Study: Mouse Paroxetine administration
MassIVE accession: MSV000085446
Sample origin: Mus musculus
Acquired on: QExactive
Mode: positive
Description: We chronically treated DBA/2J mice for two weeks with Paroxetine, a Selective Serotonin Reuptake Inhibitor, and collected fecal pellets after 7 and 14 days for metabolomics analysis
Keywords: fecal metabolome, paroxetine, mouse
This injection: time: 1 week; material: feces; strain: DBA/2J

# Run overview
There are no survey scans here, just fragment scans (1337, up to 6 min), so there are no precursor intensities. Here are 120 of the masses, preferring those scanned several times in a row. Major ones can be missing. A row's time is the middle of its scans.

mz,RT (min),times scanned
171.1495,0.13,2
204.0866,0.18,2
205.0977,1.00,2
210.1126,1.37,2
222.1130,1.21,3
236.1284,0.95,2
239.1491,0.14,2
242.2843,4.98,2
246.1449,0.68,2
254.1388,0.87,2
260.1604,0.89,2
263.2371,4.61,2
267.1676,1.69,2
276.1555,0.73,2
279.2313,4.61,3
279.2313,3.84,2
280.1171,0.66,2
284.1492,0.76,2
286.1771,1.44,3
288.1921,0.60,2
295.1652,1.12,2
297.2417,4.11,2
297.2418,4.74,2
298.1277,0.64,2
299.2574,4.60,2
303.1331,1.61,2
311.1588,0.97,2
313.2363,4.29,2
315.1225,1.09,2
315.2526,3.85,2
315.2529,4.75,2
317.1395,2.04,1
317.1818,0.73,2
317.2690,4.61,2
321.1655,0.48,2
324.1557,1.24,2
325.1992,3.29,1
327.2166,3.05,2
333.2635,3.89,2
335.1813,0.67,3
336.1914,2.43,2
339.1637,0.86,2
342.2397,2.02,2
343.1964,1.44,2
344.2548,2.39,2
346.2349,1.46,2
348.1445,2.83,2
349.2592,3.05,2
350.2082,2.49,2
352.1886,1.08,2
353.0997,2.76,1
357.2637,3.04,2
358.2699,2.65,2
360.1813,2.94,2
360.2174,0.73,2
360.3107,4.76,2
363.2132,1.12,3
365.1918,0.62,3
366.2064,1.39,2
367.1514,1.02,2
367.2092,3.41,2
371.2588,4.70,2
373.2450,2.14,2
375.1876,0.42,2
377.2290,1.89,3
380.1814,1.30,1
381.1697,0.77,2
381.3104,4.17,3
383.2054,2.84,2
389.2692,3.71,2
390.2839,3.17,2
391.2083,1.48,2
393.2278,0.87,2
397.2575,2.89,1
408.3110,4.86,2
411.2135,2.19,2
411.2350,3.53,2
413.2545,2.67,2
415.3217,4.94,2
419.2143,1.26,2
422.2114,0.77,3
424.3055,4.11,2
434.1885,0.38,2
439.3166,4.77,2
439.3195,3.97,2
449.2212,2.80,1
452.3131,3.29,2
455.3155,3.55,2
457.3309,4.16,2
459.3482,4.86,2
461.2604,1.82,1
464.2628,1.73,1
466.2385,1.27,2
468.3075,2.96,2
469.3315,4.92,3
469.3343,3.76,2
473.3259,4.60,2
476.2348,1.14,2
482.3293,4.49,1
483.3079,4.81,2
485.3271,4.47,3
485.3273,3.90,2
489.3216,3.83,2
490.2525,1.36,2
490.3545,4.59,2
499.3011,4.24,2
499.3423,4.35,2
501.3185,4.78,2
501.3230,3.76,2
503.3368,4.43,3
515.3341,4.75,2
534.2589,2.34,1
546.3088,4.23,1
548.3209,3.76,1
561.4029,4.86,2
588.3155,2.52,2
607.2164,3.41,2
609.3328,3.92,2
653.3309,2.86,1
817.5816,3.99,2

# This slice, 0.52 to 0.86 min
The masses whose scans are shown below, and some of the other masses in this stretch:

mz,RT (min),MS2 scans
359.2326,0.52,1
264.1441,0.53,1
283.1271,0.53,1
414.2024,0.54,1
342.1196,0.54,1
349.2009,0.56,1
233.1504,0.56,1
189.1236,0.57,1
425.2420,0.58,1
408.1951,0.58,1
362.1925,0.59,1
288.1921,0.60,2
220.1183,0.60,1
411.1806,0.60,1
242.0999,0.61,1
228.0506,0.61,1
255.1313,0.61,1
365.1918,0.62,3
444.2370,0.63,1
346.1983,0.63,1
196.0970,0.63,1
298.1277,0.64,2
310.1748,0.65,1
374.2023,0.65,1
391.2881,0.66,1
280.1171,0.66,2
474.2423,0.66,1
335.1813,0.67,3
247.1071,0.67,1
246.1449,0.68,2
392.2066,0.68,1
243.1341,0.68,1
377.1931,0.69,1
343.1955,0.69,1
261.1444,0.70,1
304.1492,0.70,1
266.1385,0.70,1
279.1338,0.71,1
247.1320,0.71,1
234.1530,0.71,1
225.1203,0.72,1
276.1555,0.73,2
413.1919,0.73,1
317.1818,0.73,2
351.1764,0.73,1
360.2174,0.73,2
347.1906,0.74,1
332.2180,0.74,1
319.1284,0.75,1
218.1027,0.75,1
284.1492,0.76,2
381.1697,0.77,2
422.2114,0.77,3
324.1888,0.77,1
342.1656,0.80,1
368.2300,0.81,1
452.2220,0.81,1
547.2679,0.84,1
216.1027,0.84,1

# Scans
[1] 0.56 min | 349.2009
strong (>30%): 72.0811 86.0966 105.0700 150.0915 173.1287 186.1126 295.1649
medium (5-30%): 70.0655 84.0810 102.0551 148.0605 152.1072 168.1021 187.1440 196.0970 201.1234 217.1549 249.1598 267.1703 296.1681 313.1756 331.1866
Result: By mass alone: 105.0700 C8H9+, 102.0551 C4H8NO2+, 86.0966 C5H12N+, 84.0810 C5H10N+, 72.0811 C4H10N+, 70.0655 C4H8N+.

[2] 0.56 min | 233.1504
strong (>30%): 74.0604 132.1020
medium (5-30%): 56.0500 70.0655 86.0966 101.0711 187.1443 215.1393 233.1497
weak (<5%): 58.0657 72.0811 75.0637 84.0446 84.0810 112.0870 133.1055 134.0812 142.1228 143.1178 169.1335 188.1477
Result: Ion C10H21N2O4+, likely [M+H]+ of C10H20N2O4; structure open. Likely class: Carboxylic acids and derivatives.
Annotated peaks:
233.1497 = precursor
215.1393 = C10H19N2O3+ loss of H2O
187.1443 = C9H19N2O2+ loss of CH2O2
132.1020 = C6H14NO2+ loss of C4H7NO2
101.0711 = C4H9N2O+ loss of C6H12O3
86.0966 = C5H12N+ loss of C5H9NO4
74.0604 = C3H8NO+ loss of C7H13NO3
70.0655 = C4H8N+ loss of C6H13NO4
56.0500 = C3H6N+ loss of C7H15NO4

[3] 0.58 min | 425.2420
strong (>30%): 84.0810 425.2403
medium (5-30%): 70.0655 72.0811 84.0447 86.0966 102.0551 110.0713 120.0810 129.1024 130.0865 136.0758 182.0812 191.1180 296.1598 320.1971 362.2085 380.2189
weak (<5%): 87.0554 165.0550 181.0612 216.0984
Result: Mass differences fit CH3NO to 380.2189. By mass alone: 102.0551 C4H8NO2+, 87.0554 C3H7N2O+, 86.0966 C5H12N+, 84.0810 C5H10N+, 84.0447 C4H6NO+, 72.0811 C4H10N+, 70.0655 C4H8N+.

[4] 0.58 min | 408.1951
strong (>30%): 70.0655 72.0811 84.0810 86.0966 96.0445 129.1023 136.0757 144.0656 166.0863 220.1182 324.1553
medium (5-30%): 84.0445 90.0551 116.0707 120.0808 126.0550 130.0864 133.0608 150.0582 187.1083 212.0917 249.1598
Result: Tentative composition C16H30N3O9+.
Annotated peaks:
324.1553 = C15H22N3O5+
249.1598 = C14H21N2O2+
220.1182 = C9H18NO5+ loss of C7H12N2O4
212.0917 = C10H14NO4+ loss of C6H16N2O5
187.1083 = C8H15N2O3+
166.0863 = C9H12NO2+
144.0656 = C6H10NO3+
136.0757 = C8H10NO+
133.0608 = C4H9N2O3+
130.0864 = C6H12NO2+
126.0550 = C6H8NO2+
116.0707 = C5H10NO2+
96.0445 = C5H6NO+
90.0551 = C3H8NO2+
86.0966 = C5H12N+
84.0810 = C5H10N+
84.0445 = C4H6NO+
72.0811 = C4H10N+
70.0655 = C4H8N+

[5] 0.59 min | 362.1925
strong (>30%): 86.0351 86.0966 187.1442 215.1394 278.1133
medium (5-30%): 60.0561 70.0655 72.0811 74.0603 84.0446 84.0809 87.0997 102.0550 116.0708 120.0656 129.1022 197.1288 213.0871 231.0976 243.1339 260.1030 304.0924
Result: Ion C15H28N3O7+, likely [M+H]+ of C15H27N3O7; structure open. Likely class: Polypeptides.
Annotated peaks:
278.1133 = C13H16N3O4+
260.1030 = C13H14N3O3+
243.1339 = C11H19N2O4+ loss of C4H9NO3
231.0976 = C9H15N2O5+ loss of C6H13NO2
215.1394 = C10H19N2O3+ loss of C5H9NO4
213.0871 = C9H13N2O4+ loss of C6H15NO3
197.1288 = C10H17N2O2+ loss of C5H11NO5
187.1442 = C9H19N2O2+ loss of C6H9NO5
116.0708 = C5H10NO2+
102.0550 = C4H8NO2+
86.0966 = C5H12N+
84.0809 = C5H10N+
84.0446 = C4H6NO+
74.0603 = C3H8NO+
72.0811 = C4H10N+
70.0655 = C4H8N+
Chance of each structure for C15H27N3O7 [M+H]+:
0.09 Leu-Glu-Thr, CC(C)CC(N)C(=O)NC(CCC(=O)O)C(=O)NC(C(=O)O)C(C)O
0.05 Ile-Glu-Thr, CCC(C)C(N)C(=O)NC(CCC(=O)O)C(=O)NC(C(=O)O)C(C)O
0.04 Leu-Thr-Glu, CC(C)CC(N)C(=O)NC(C(=O)NC(CCC(=O)O)C(=O)O)C(C)O
0.82 not listed

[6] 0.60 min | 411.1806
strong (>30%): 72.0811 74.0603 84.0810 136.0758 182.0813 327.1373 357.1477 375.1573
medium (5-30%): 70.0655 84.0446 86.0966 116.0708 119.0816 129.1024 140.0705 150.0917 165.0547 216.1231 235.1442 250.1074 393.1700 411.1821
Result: Mass differences fit H2O to 393.1700, 3 H2O to 357.1477. By mass alone: 116.0708 C5H10NO2+, 86.0966 C5H12N+, 84.0810 C5H10N+, 84.0446 C4H6NO+, 74.0603 C3H8NO+, 72.0811 C4H10N+, 70.0655 C4H8N+.

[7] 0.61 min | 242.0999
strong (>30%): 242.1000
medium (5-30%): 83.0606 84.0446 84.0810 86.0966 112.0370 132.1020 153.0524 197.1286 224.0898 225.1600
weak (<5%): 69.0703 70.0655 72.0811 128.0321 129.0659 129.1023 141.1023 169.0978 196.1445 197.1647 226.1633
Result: [M+Na]+ of C9H17NO5, probably pantothenic acid, CC(C)(CO)C(O)C(=O)NCCC(=O)O.
Annotated peaks:
242.1000 = precursor
224.0898 = C9H15NNaO4+ loss of H2O
153.0524 = C6H10NaO3+ loss of C3H7NO2
132.1020 = C6H14NO2+ loss of C3H3NaO3
128.0321 = C3H7NNaO3+ loss of C6H10O2
112.0370 = C3H7NNaO2+ loss of C6H10O3
86.0966 = C5H12N+ loss of C4H5NaO5
84.0810 = C5H10N+ loss of C4H7NaO5
84.0446 = C4H6NO+ loss of C5H11NaO4
72.0811 = C4H10N+ loss of C5H7NaO5
70.0655 = C4H8N+ loss of C5H9NaO5
69.0703 = C5H9+ loss of C4H8NNaO5
Chance of each structure for C9H17NO5 [M+Na]+:
0.74 pantothenic acid, CC(C)(CO)C(O)C(=O)NCCC(=O)O
0.26 not listed

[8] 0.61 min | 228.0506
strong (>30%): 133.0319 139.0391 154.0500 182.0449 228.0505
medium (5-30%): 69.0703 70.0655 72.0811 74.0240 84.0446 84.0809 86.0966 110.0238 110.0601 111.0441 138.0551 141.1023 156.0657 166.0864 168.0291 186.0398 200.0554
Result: Tentative composition C9H10NO6+.
Annotated peaks:
228.0505 = precursor
200.0554 = C8H10NO5+ loss of CO
186.0398 = C7H8NO5+ loss of C2H2O
182.0449 = C8H8NO4+ loss of CH2O2
168.0291 = C7H6NO4+ loss of C2H4O2
156.0657 = C7H10NO3+ loss of C2O3
154.0500 = C7H8NO3+ loss of C2H2O3
139.0391 = C7H7O3+ loss of C2H3NO3
138.0551 = C7H8NO2+ loss of C2H2O4
111.0441 = C6H7O2+ loss of C3H3NO4
110.0601 = C6H8NO+ loss of C3H2O5
110.0238 = C5H4NO2+ loss of C4H6O4
84.0446 = C4H6NO+ loss of C5H4O5
74.0240 = C2H4NO2+ loss of C7H6O4

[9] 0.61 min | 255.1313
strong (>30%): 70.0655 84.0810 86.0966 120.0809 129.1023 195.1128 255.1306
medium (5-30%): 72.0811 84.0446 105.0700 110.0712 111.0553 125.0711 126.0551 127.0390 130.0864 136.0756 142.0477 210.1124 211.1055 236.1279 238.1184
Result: Comes out with scan 2, and the two masses fit one molecule, C10H20N2O4, as [M+H]+ there and [M+Na]+ here. That would make the ion C10H20N2NaO4+.
Annotated peaks:
255.1306 = precursor
211.1055 = C8H16N2NaO3+ loss of C2H4O
195.1128 = C10H15N2O2+
142.0477 = C4H9NNaO3+ loss of C6H11NO
136.0756 = C8H10NO+
130.0864 = C6H12NO2+ loss of C4H8NNaO2
127.0390 = C6H7O3+
126.0551 = C6H8NO2+
125.0711 = C6H9N2O+
111.0553 = C5H7N2O+
105.0700 = C8H9+
86.0966 = C5H12N+ loss of C5H8NNaO4
84.0810 = C5H10N+ loss of C5H10NNaO4
84.0446 = C4H6NO+ loss of C6H14NNaO3
72.0811 = C4H10N+ loss of C6H10NNaO4
70.0655 = C4H8N+ loss of C6H12NNaO4

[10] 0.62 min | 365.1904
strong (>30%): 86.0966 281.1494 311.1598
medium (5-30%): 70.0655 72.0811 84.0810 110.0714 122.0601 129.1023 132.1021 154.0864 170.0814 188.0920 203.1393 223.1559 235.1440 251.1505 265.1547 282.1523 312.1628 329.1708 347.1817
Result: Tentative composition C15H29N2O8+.
Annotated peaks:
347.1817 = C15H27N2O7+ loss of H2O
329.1708 = C15H25N2O6+ loss of 2 H2O
311.1598 = C15H23N2O5+ loss of 3 H2O
281.1494 = C14H21N2O4+
265.1547 = C14H21N2O3+
251.1505 = C11H23O6+ loss of C4H6N2O2
235.1440 = C13H19N2O2+
223.1559 = C10H23O5+ loss of C5H6N2O3
203.1393 = C9H19N2O3+ loss of C6H10O5
188.0920 = C8H14NO4+ loss of C7H15NO4
170.0814 = C8H12NO3+ loss of C7H17NO5
154.0864 = C8H12NO2+
132.1021 = C6H14NO2+
122.0601 = C7H8NO+
86.0966 = C5H12N+
84.0810 = C5H10N+
72.0811 = C4H10N+
70.0655 = C4H8N+

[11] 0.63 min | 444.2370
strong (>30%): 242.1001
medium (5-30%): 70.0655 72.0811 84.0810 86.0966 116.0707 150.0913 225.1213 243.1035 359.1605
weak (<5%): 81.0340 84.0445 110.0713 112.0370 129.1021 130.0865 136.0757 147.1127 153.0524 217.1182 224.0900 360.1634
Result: By mass alone: 116.0707 C5H10NO2+, 86.0966 C5H12N+, 84.0810 C5H10N+, 72.0811 C4H10N+, 70.0655 C4H8N+.

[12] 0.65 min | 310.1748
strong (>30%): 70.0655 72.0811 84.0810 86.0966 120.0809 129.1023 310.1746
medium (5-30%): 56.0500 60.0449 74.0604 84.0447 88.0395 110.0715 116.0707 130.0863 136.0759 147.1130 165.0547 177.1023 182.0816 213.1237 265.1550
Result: Tentative composition C13H25N3NaO4+.
Annotated peaks:
310.1746 = precursor
213.1237 = C10H17N2O3+ loss of C3H8NNaO
182.0816 = C9H12NO3+
177.1023 = C10H13N2O+
165.0547 = C9H9O3+
147.1130 = C6H15N2O2+ loss of C7H10NNaO2
136.0759 = C8H10NO+
130.0863 = C6H12NO2+ loss of C7H13N2NaO2
116.0707 = C5H10NO2+ loss of C8H15N2NaO2
110.0715 = C5H8N3+
88.0395 = C3H6NO2+
86.0966 = C5H12N+
84.0810 = C5H10N+
84.0447 = C4H6NO+
74.0604 = C3H8NO+
72.0811 = C4H10N+
70.0655 = C4H8N+
60.0449 = C2H6NO+
56.0500 = C3H6N+

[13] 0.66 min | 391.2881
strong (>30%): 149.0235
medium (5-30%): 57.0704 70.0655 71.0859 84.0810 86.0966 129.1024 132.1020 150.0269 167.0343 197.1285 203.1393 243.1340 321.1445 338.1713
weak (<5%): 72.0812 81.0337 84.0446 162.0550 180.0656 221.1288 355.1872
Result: By mass alone: 86.0966 C5H12N+, 84.0810 C5H10N+, 71.0859 C5H11+, 70.0655 C4H8N+, 57.0704 C4H9+.

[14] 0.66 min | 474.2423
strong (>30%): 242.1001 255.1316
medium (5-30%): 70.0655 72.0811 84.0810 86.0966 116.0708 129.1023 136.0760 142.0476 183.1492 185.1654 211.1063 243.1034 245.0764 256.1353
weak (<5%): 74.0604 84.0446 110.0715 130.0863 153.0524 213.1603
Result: By mass alone: 116.0708 C5H10NO2+, 86.0966 C5H12N+, 84.0810 C5H10N+, 72.0811 C4H10N+, 70.0655 C4H8N+.

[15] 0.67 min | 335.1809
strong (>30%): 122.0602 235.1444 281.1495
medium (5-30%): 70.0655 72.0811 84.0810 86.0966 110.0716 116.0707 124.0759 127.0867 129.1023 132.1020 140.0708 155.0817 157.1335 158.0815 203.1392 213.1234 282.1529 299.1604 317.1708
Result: Ion C14H27N2O7+, likely [M+H]+ of C14H26N2O7; structure open.
Annotated peaks:
317.1708 = C14H25N2O6+ loss of H2O
299.1604 = C14H23N2O5+ loss of 2 H2O
281.1495 = C14H21N2O4+ loss of 3 H2O
235.1444 = C13H19N2O2+
213.1234 = C10H17N2O3+ loss of C4H10O4
203.1392 = C9H19N2O3+ loss of C5H8O4
158.0815 = C7H12NO3+ loss of C7H15NO4
157.1335 = C8H17N2O+ loss of C6H10O6
155.0817 = C7H11N2O2+ loss of C7H16O5
140.0708 = C7H10NO2+ loss of C7H17NO5
132.1020 = C6H14NO2+
127.0867 = C6H11N2O+
124.0759 = C7H10NO+
122.0602 = C7H8NO+
116.0707 = C5H10NO2+
86.0966 = C5H12N+
84.0810 = C5H10N+
72.0811 = C4H10N+
70.0655 = C4H8N+

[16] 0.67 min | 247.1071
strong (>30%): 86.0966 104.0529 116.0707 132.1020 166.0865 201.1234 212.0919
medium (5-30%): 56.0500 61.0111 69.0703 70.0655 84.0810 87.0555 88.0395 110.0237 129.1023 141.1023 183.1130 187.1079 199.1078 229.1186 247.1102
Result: By mass alone: 116.0707 C5H10NO2+, 110.0237 C5H4NO2+, 88.0395 C3H6NO2+, 87.0555 C3H7N2O+, 86.0966 C5H12N+, 84.0810 C5H10N+, 70.0655 C4H8N+, 69.0703 C5H9+, 56.0500 C3H6N+.

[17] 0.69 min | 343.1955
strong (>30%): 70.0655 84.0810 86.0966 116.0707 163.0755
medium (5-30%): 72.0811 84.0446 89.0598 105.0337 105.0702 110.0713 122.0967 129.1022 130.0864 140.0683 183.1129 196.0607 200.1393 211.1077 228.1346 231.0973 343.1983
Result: [M+H]+ of C15H26N4O5; a weak lead is Leu-Asn-Pro, CC(C)CC(N)C(=O)NC(CC(N)=O)C(=O)N1CCCC1C(=O)O or something close to it.
Annotated peaks:
343.1983 = precursor
231.0973 = C9H15N2O5+ loss of C6H12N2
228.1346 = C10H18N3O3+ loss of C5H9NO2
211.1077 = C10H15N2O3+ loss of C5H12N2O2
200.1393 = C9H18N3O2+ loss of C6H9NO3
196.0607 = C9H10NO4+ loss of C6H17N3O
183.1129 = C9H15N2O2+ loss of C6H12N2O3
163.0755 = C10H11O2+ loss of C5H16N4O3
130.0864 = C6H12NO2+
122.0967 = C8H12N+
116.0707 = C5H10NO2+
110.0713 = C5H8N3+
105.0702 = C8H9+
105.0337 = C7H5O+
89.0598 = C4H9O2+
86.0966 = C5H12N+
84.0810 = C5H10N+
84.0446 = C4H6NO+
72.0811 = C4H10N+
70.0655 = C4H8N+
Chance of each structure for C15H26N4O5 [M+H]+:
0.12 Leu-Asn-Pro, CC(C)CC(N)C(=O)NC(CC(N)=O)C(=O)N1CCCC1C(=O)O
0.06 Ile-Asn-Pro, CCC(C)C(N)C(=O)NC(CC(N)=O)C(=O)N1CCCC1C(=O)O
0.82 not listed

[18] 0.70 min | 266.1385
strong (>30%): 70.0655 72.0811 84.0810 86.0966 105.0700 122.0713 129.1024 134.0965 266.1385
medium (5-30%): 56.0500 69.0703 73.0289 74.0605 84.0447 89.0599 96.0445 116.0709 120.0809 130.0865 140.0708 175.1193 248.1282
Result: Tentative composition C14H20NO4+. Another ion of the same compound would help confirm this.
Annotated peaks:
266.1385 = precursor
248.1282 = C14H18NO3+ loss of H2O
140.0708 = C7H10NO2+ loss of C7H10O2
134.0965 = C9H12N+ loss of C5H8O4
130.0865 = C6H12NO2+ loss of C8H8O2
116.0709 = C5H10NO2+ loss of C9H10O2
105.0700 = C8H9+ loss of C6H11NO4
96.0445 = C5H6NO+ loss of C9H14O3
86.0966 = C5H12N+ loss of C9H8O4
84.0810 = C5H10N+ loss of C9H10O4
84.0447 = C4H6NO+ loss of C10H14O3
74.0605 = C3H8NO+ loss of C11H12O3
73.0289 = C3H5O2+ loss of C11H15NO2
72.0811 = C4H10N+ loss of C10H10O4
70.0655 = C4H8N+ loss of C10H12O4
69.0703 = C5H9+ loss of C9H11NO4
56.0500 = C3H6N+

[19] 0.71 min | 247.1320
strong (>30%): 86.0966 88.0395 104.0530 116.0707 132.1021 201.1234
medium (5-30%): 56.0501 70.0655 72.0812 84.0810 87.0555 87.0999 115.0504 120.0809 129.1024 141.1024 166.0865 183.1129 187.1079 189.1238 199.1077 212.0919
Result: By mass alone: 87.0555 C3H7N2O+, 86.0966 C5H12N+, 84.0810 C5H10N+, 72.0812 C4H10N+, 70.0655 C4H8N+, 56.0501 C3H6N+.

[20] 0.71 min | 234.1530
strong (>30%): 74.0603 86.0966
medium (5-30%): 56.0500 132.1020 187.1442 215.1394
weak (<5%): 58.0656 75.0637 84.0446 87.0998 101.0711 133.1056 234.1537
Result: [M+H]+ of C10H20N2O4; a weak lead is Ile-Thr, CCC(C)C(N)C(=O)NC(C(=O)O)C(C)O or something close to it. The selected precursor is its M+1 isotope peak.

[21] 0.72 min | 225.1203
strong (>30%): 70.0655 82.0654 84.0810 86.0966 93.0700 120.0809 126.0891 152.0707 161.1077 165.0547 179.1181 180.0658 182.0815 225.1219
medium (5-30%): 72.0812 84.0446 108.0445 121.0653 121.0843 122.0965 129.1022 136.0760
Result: Ion C9H18N2NaO3+, likely [M+Na]+ of C9H18N2O3; structure open. Likely class: Carboxylic acids and derivatives. Another ion of the same compound would help confirm this.
Annotated peaks:
225.1219 = precursor
152.0707 = C8H10NO2+
136.0760 = C8H10NO+
126.0891 = C5H13NNaO+ loss of C4H5NO2
122.0965 = C8H12N+
121.0653 = C8H9O+
108.0445 = C6H6NO+
93.0700 = C7H9+
86.0966 = C5H12N+ loss of C4H6NNaO3
84.0810 = C5H10N+ loss of C4H8NNaO3
84.0446 = C4H6NO+ loss of C5H12NNaO2
82.0654 = C5H8N+ loss of C4H10NNaO3
72.0812 = C4H10N+ loss of C5H8NNaO3
70.0655 = C4H8N+ loss of C5H10NNaO3

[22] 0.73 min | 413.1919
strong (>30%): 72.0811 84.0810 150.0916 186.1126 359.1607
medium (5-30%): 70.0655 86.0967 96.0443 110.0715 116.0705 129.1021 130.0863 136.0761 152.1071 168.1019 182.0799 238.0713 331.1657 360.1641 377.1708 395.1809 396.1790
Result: Mass differences fit H2O to 395.1809, 2 H2O to 377.1708, 3 H2O to 359.1607. By mass alone: 116.0705 C5H10NO2+, 86.0967 C5H12N+, 84.0810 C5H10N+, 72.0811 C4H10N+, 70.0655 C4H8N+. Ranked ion formulas (unconfirmed): C19H29N2O8+ 0.45.

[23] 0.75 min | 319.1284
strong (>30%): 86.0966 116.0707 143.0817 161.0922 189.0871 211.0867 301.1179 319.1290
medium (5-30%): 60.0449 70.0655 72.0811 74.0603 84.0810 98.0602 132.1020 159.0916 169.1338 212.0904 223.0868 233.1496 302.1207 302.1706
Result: Likely metal adduct ion.

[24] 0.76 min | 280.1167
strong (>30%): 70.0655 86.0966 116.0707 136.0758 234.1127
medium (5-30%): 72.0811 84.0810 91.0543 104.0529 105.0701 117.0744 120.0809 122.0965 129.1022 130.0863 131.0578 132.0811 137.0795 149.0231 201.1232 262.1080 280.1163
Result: Ion formula C14H18NO5+; adduct and structure open. Likely class: Carboxylic acids and derivatives. This scan alone may not settle the call.
Annotated peaks:
280.1163 = precursor
262.1080 = C14H16NO4+ loss of H2O
234.1127 = C13H16NO3+ loss of CH2O2
149.0231 = C8H5O3+ loss of C6H13NO2
136.0758 = C8H10NO+ loss of C6H8O4
132.0811 = C9H10N+ loss of C5H8O5
130.0863 = C6H12NO2+ loss of C8H6O3
122.0965 = C8H12N+ loss of C6H6O5
116.0707 = C5H10NO2+ loss of C9H8O3
105.0701 = C8H9+ loss of C6H9NO5
91.0543 = C7H7+ loss of C7H11NO5
86.0966 = C5H12N+ loss of C9H6O5
84.0810 = C5H10N+ loss of C9H8O5
72.0811 = C4H10N+
70.0655 = C4H8N+

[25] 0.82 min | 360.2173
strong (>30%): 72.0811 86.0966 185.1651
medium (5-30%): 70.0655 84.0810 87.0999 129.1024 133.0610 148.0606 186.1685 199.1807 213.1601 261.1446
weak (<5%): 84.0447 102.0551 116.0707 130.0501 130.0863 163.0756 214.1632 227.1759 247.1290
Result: By mass alone: 86.0966 C5H12N+, 84.0810 C5H10N+, 72.0811 C4H10N+, 70.0655 C4H8N+.

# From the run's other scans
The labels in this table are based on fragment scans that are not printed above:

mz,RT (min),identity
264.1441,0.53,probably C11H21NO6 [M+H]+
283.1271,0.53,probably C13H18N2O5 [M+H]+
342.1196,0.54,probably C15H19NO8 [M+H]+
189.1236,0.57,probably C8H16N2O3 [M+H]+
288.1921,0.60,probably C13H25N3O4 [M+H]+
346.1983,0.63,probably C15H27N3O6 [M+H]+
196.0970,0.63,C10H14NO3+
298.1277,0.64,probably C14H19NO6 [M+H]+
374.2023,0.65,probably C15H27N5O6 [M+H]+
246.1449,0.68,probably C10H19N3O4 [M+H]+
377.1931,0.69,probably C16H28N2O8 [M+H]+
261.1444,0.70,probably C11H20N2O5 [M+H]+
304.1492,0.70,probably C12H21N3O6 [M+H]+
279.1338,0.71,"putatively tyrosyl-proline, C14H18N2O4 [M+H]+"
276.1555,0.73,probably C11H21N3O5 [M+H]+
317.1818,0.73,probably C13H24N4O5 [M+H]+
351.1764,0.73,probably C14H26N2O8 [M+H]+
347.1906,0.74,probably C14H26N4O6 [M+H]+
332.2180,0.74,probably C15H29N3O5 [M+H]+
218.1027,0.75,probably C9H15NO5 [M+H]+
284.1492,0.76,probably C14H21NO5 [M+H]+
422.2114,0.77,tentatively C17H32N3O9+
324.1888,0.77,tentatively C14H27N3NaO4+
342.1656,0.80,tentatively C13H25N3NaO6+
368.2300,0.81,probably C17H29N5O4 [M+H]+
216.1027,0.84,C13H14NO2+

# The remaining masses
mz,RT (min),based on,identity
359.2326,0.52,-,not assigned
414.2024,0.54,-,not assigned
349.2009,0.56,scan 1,not assigned
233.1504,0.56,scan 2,probably C10H20N2O4 [M+H]+
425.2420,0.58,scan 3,not assigned
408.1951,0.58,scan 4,tentatively C16H30N3O9+
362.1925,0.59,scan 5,probably C15H27N3O7 [M+H]+
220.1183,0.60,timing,probably [M+H]+ of the molecule that gives 242.0999 (likely pantothenic acid)
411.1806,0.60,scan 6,not assigned
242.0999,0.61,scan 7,"likely pantothenic acid, C9H17NO5 [M+Na]+"
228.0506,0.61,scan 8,tentatively C9H10NO6+
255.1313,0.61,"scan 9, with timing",probably [M+Na]+ of the molecule that gives 233.1504 (C10H20N2O4)
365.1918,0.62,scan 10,tentatively C15H29N2O8+
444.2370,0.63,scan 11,not assigned
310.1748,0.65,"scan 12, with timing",probably [M+Na]+ of the molecule that gives 288.1921 (C13H25N3O4)
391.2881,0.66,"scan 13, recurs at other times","not assigned (perhaps background, or a peak's tail)"
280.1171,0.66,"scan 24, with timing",probably [M+H-H2O]+ of the molecule that gives 298.1277 (C14H19NO6)
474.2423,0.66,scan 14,not assigned
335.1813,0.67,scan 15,probably C14H26N2O7 [M+H]+
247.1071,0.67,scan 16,not assigned
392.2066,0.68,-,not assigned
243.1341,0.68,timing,probably [M+H-H2O]+ of the molecule that gives 261.1444 (C11H20N2O5)
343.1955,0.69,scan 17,"tentatively Leu-Asn-Pro or an isomer, C15H26N4O5 [M+H]+"
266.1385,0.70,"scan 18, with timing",probably [M+H-H2O]+ of the molecule that gives 284.1492 (C14H21NO5)
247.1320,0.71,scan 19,not assigned
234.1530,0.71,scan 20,perhaps an isotope peak of C10H21N2O4+
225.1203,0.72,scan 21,probably C9H18N2O3 [M+Na]+
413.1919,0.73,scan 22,not assigned
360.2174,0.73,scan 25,not assigned
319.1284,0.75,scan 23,probably a metal adduct ion
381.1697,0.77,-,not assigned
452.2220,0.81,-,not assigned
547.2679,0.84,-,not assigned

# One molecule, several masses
- At 0.56 min, 2 masses probably come from one molecule, C10H20N2O4: 233.1504 [M+H]+ and 255.1313 [M+Na]+.
- At 0.60 min, 2 masses probably come from one molecule, C13H25N3O4: 288.1921 [M+H]+ and 310.1748 [M+Na]+.
- At 0.61 min, 2 masses probably come from one molecule, likely pantothenic acid (C9H17NO5): 242.0999 [M+Na]+ and 220.1183 [M+H]+.
- At 0.64 min, 2 masses probably come from one molecule, C14H19NO6: 298.1277 [M+H]+ and 280.1171 [M+H-H2O]+.
- At 0.70 min, 2 masses probably come from one molecule, C11H20N2O5: 261.1444 [M+H]+ and 243.1341 [M+H-H2O]+.
- At 0.76 min, 2 masses probably come from one molecule, C14H21NO5: 284.1492 [M+H]+ and 266.1385 [M+H-H2O]+.